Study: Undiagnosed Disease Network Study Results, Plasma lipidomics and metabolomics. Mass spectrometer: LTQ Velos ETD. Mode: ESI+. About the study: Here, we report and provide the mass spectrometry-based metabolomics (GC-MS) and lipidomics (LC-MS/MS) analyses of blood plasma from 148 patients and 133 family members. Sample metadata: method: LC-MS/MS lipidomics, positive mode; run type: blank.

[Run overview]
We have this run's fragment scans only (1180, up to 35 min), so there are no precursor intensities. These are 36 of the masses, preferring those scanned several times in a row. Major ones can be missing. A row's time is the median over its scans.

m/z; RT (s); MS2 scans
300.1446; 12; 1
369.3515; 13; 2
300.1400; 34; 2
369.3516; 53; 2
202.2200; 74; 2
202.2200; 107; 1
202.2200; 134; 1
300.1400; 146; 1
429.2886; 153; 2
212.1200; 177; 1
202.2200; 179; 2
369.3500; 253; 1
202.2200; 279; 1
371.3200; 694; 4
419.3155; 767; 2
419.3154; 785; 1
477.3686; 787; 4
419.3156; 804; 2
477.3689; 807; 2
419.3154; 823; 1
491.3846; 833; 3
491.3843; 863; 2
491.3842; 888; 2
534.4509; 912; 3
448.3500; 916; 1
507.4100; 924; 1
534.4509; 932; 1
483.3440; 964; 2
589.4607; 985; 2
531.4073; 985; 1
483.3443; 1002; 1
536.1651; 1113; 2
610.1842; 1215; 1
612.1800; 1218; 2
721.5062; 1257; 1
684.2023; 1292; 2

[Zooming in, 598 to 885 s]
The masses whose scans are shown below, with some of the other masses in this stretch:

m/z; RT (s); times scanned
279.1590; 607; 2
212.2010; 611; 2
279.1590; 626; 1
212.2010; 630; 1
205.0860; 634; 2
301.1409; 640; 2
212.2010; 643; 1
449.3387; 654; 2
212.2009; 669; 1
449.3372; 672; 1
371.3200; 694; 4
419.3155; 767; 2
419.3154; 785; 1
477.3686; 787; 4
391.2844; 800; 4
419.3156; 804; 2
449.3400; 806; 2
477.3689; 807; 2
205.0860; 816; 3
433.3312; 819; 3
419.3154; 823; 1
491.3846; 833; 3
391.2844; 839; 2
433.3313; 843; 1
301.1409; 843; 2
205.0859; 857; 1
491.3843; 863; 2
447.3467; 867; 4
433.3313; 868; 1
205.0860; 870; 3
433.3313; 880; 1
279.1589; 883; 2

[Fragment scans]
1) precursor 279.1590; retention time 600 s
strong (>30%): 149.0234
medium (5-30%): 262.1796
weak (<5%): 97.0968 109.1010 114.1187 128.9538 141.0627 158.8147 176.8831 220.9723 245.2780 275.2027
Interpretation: C16H23O4+; most likely C16H22O4 as [M+H]+. No structure assigned. Confidence 0.89. Class: Benzene and substituted derivatives. A better scan would help confirm this.
Assigned peaks: m/z 149.0234 C8H5O3+
Possible structures for C16H22O4 [M+H]+ (probability): Dibutyl phthalate, CCCCOC(=O)c1ccccc1C(=O)OCCCC 0.42; Diisobutyl phthalate, CC(C)COC(=O)c1ccccc1C(=O)OCC(C)C 0.05; Octyl hydrogen phthalate, CCCCCCCCOC(=O)c1ccccc1C(=O)O 0.04; other 0.49

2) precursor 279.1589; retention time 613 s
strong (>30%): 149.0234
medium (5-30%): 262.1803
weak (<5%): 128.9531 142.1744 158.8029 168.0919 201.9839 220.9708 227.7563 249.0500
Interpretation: C16H23O4+; most likely C16H22O4 as [M+H]+. No structure assigned. Confidence 0.89. Class: Benzene and substituted derivatives. A better scan would help confirm this.
Assigned peaks: m/z 149.0234 C8H5O3+

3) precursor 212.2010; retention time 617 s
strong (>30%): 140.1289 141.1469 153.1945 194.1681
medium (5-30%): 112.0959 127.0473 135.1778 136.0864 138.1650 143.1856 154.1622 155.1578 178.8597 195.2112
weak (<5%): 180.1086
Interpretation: Tentative composition C13H26NO+. A better scan would help confirm this. Much of the strong signal is not assigned to this ion.

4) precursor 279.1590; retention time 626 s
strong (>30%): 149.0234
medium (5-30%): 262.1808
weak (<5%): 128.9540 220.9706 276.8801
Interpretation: C16H23O4+; most likely C16H22O4 as [M+H]+. No structure assigned. Confidence 0.98. Class: Benzene and substituted derivatives.
Assigned peaks: m/z 149.0234 C8H5O3+

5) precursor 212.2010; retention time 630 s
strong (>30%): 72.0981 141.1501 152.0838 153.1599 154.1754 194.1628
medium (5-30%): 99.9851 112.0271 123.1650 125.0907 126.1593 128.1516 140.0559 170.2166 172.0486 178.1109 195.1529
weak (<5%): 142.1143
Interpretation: Tentative composition C13H26NO+. A better scan would help confirm this. Much of the strong signal is not assigned to this ion.

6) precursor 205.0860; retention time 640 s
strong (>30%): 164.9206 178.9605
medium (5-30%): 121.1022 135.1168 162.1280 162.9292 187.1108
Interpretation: Reads as inorganic or metal-containing ion. Confidence 0.80.

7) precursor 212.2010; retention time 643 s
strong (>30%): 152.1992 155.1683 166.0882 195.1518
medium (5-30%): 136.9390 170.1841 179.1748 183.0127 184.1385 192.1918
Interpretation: Tentative composition C13H26NO+. Much of the strong signal is not assigned to this ion.

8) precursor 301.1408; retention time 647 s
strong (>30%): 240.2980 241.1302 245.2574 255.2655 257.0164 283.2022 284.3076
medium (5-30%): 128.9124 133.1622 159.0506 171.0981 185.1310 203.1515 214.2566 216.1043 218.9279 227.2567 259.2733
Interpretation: Tentative composition C16H22NaO4+. A better scan would help confirm this. Much of the strong signal is not assigned to this ion.

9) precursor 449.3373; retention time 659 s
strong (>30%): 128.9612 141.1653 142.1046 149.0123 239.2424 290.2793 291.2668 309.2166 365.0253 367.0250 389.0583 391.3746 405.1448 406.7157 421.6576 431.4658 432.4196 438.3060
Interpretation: Tentative composition C26H45N2O4+. A better scan would help confirm this. Much of the strong signal is not assigned to this ion.

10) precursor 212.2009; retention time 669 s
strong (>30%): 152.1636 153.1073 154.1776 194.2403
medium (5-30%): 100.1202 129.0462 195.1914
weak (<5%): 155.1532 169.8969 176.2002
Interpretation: Tentative composition C13H26NO+. Much of the strong signal is not assigned to this ion.

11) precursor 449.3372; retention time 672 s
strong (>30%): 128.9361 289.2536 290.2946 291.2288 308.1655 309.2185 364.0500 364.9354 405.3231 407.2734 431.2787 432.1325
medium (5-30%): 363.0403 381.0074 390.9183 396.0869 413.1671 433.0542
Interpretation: Tentative composition C26H45N2O4+. A better scan would help confirm this. Much of the strong signal is not assigned to this ion.

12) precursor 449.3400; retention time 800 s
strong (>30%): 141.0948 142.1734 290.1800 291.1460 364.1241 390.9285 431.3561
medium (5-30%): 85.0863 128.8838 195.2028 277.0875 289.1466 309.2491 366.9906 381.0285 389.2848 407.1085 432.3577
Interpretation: Tentative composition C26H45N2O4+. A better scan would help confirm this. Much of the strong signal is not assigned to this ion.

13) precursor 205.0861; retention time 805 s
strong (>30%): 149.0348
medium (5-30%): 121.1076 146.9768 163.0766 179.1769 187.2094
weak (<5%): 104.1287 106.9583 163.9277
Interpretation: Tentative composition C12H13O3+. A better scan would help confirm this. Much of the strong signal is not assigned to this ion.

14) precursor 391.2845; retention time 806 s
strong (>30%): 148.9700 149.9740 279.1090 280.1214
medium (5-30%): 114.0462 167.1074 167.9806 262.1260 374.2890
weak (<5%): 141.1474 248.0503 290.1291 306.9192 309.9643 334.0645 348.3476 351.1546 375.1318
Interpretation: Tentative composition C24H39O4+. A better scan would help confirm this. Much of the strong signal is not assigned to this ion.

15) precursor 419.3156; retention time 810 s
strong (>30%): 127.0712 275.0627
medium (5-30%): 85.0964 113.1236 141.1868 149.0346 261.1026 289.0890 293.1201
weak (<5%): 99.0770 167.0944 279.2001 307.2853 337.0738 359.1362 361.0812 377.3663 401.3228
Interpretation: The ion is C26H43O4+. A better scan would help confirm this. Much of the strong signal is not assigned to this ion.

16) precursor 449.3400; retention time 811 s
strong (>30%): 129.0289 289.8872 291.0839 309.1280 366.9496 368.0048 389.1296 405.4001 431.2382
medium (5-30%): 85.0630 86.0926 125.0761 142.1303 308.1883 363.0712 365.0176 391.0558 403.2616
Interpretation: Tentative composition C26H45N2O4+. A better scan would help confirm this. Much of the strong signal is not assigned to this ion.

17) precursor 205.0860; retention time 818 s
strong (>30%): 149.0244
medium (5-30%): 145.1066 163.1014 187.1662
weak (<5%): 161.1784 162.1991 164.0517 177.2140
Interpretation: Tentative composition C12H13O3+. Confidence 0.78.
Assigned peaks: m/z 149.0244 C8H5O3+

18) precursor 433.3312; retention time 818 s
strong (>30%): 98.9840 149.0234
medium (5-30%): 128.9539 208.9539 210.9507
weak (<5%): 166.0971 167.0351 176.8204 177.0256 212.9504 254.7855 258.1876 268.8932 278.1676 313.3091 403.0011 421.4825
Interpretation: Tentative composition C27H45O4+. Confidence 0.58.
Assigned peaks: m/z 149.0234 C8H5O3+
Possible structures for C27H44O4 [M+H]+ (probability): 2-O-decyl 1-O-nonyl benzene-1,2-dicarboxylate, CCCCCCCCCCOC(=O)c1ccccc1C(=O)OCCCCCCCCC 0.16; other 0.84

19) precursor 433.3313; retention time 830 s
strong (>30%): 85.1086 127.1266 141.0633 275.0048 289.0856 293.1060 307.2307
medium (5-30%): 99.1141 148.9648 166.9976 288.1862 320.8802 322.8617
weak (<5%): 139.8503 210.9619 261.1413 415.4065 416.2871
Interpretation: Tentative composition C27H45O4+. A better scan would help confirm this. Much of the strong signal is not assigned to this ion.

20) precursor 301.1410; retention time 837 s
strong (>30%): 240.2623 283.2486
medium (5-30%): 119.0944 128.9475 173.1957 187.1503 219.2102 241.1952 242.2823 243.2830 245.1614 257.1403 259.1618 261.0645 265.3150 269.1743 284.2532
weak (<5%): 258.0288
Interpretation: Tentative composition C16H22NaO4+. A better scan would help confirm this. Much of the strong signal is not assigned to this ion.

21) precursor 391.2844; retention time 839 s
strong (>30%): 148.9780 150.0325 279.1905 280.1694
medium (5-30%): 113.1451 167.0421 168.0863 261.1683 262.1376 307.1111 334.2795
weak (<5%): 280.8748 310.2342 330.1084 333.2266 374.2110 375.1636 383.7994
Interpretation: Tentative composition C24H39O4+. A better scan would help confirm this. Much of the strong signal is not assigned to this ion.

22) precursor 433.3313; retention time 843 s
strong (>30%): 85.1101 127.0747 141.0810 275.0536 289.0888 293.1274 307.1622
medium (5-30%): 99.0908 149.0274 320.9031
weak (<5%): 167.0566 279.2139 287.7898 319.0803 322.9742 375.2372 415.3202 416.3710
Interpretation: Tentative composition C27H45O4+. A better scan would help confirm this. Much of the strong signal is not assigned to this ion.

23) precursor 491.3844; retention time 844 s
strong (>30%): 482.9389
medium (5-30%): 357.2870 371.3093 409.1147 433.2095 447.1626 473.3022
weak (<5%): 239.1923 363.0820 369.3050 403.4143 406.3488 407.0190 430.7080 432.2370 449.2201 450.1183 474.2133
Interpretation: Tentative composition C29H51N2O4+. A better scan would help confirm this. Much of the strong signal is not assigned to this ion.

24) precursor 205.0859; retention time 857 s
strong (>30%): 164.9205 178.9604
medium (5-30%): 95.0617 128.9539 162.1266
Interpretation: Reads as inorganic or metal-containing ion. A better scan would help confirm this. Confidence 0.77.

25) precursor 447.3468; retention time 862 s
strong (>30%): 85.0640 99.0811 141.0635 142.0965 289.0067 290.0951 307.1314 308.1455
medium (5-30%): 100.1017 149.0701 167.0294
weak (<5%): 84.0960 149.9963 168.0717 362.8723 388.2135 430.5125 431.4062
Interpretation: Tentative composition C28H47O4+. Much of the strong signal is not assigned to this ion.

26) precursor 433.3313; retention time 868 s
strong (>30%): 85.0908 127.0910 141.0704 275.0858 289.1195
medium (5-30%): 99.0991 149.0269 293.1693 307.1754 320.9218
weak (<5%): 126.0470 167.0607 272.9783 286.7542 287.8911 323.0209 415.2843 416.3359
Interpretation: Tentative composition C27H45O4+. A better scan would help confirm this. Much of the strong signal is not assigned to this ion.

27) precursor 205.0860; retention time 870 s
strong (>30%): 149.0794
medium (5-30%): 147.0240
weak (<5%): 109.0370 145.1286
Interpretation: Tentative composition C12H13O3+. A better scan would help confirm this. Much of the strong signal is not assigned to this ion.

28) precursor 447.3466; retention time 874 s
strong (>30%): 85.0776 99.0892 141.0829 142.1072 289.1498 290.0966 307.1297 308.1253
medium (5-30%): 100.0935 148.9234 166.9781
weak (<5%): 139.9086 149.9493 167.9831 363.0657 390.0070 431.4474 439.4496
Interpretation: Tentative composition C28H47O4+. A better scan would help confirm this. Much of the strong signal is not assigned to this ion.

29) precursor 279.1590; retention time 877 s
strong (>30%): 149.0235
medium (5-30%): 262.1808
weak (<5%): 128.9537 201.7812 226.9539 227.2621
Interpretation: C16H23O4+; most likely C16H22O4 as [M+H]+. No structure assigned. Confidence 0.98. Class: Benzene and substituted derivatives.
Assigned peaks: m/z 149.0235 C8H5O3+

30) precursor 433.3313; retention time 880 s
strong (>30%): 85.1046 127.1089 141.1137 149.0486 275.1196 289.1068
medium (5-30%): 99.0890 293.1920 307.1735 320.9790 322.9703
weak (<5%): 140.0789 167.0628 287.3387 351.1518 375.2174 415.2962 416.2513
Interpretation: Tentative composition C27H45O4+. A better scan would help confirm this. Much of the strong signal is not assigned to this ion.

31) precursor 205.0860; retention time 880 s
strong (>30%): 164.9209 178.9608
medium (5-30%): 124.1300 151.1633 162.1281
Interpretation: Reads as inorganic or metal-containing ion. A better scan would help confirm this. Confidence 0.77.

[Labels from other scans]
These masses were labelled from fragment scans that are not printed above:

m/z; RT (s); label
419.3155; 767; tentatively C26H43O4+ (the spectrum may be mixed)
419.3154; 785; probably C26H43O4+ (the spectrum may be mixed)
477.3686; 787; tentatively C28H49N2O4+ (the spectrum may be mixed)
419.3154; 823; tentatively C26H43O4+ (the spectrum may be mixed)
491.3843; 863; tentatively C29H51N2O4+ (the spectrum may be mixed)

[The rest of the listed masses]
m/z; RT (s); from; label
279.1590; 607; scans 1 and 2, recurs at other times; probably C16H22O4 [M+H]+ (perhaps background, or a peak's tail)
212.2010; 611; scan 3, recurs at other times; tentatively C13H26NO+ (the spectrum may be mixed) (perhaps background, or a peak's tail)
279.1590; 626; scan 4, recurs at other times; probably C16H22O4 [M+H]+ (perhaps background, or a peak's tail)
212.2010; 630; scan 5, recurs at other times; tentatively C13H26NO+ (the spectrum may be mixed) (perhaps background, or a peak's tail)
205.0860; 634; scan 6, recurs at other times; probably an inorganic or metal-containing ion (perhaps background, or a peak's tail)
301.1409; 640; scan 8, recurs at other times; tentatively C16H22NaO4+ (the spectrum may be mixed) (perhaps background, or a peak's tail)
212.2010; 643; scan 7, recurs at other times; tentatively C13H26NO+ (the spectrum may be mixed) (perhaps background, or a peak's tail)
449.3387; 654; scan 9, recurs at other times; tentatively C26H45N2O4+ (the spectrum may be mixed) (perhaps background, or a peak's tail)
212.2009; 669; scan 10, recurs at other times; tentatively C13H26NO+ (the spectrum may be mixed) (perhaps background, or a peak's tail)
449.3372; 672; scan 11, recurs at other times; tentatively C26H45N2O4+ (the spectrum may be mixed) (perhaps background, or a peak's tail)
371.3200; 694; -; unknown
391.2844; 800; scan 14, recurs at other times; tentatively C24H39O4+ (the spectrum may be mixed) (perhaps background, or a peak's tail)
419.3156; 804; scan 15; probably C26H43O4+ (the spectrum may be mixed)
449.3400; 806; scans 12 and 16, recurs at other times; tentatively C26H45N2O4+ (the spectrum may be mixed) (perhaps background, or a peak's tail)
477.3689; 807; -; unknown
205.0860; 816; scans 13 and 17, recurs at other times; tentatively C12H13O3+ (the spectrum may be mixed) (perhaps background, or a peak's tail)
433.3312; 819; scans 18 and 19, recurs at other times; tentatively C27H45O4+ (perhaps background, or a peak's tail)
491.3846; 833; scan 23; tentatively C29H51N2O4+ (the spectrum may be mixed)
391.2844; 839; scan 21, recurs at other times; tentatively C24H39O4+ (the spectrum may be mixed) (perhaps background, or a peak's tail)
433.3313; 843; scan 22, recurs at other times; tentatively C27H45O4+ (the spectrum may be mixed) (perhaps background, or a peak's tail)
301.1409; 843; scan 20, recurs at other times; tentatively C16H22NaO4+ (the spectrum may be mixed) (perhaps background, or a peak's tail)
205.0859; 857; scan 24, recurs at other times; probably an inorganic or metal-containing ion (perhaps background, or a peak's tail)
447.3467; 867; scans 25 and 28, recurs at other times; tentatively C28H47O4+ (the spectrum may be mixed) (perhaps background, or a peak's tail)
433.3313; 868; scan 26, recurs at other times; tentatively C27H45O4+ (the spectrum may be mixed) (perhaps background, or a peak's tail)
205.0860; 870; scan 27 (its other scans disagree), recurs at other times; tentatively C12H13O3+ (the spectrum may be mixed) (perhaps background, or a peak's tail)
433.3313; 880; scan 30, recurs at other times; tentatively C27H45O4+ (the spectrum may be mixed) (perhaps background, or a peak's tail)
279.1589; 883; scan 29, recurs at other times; probably C16H22O4 [M+H]+ (perhaps background, or a peak's tail)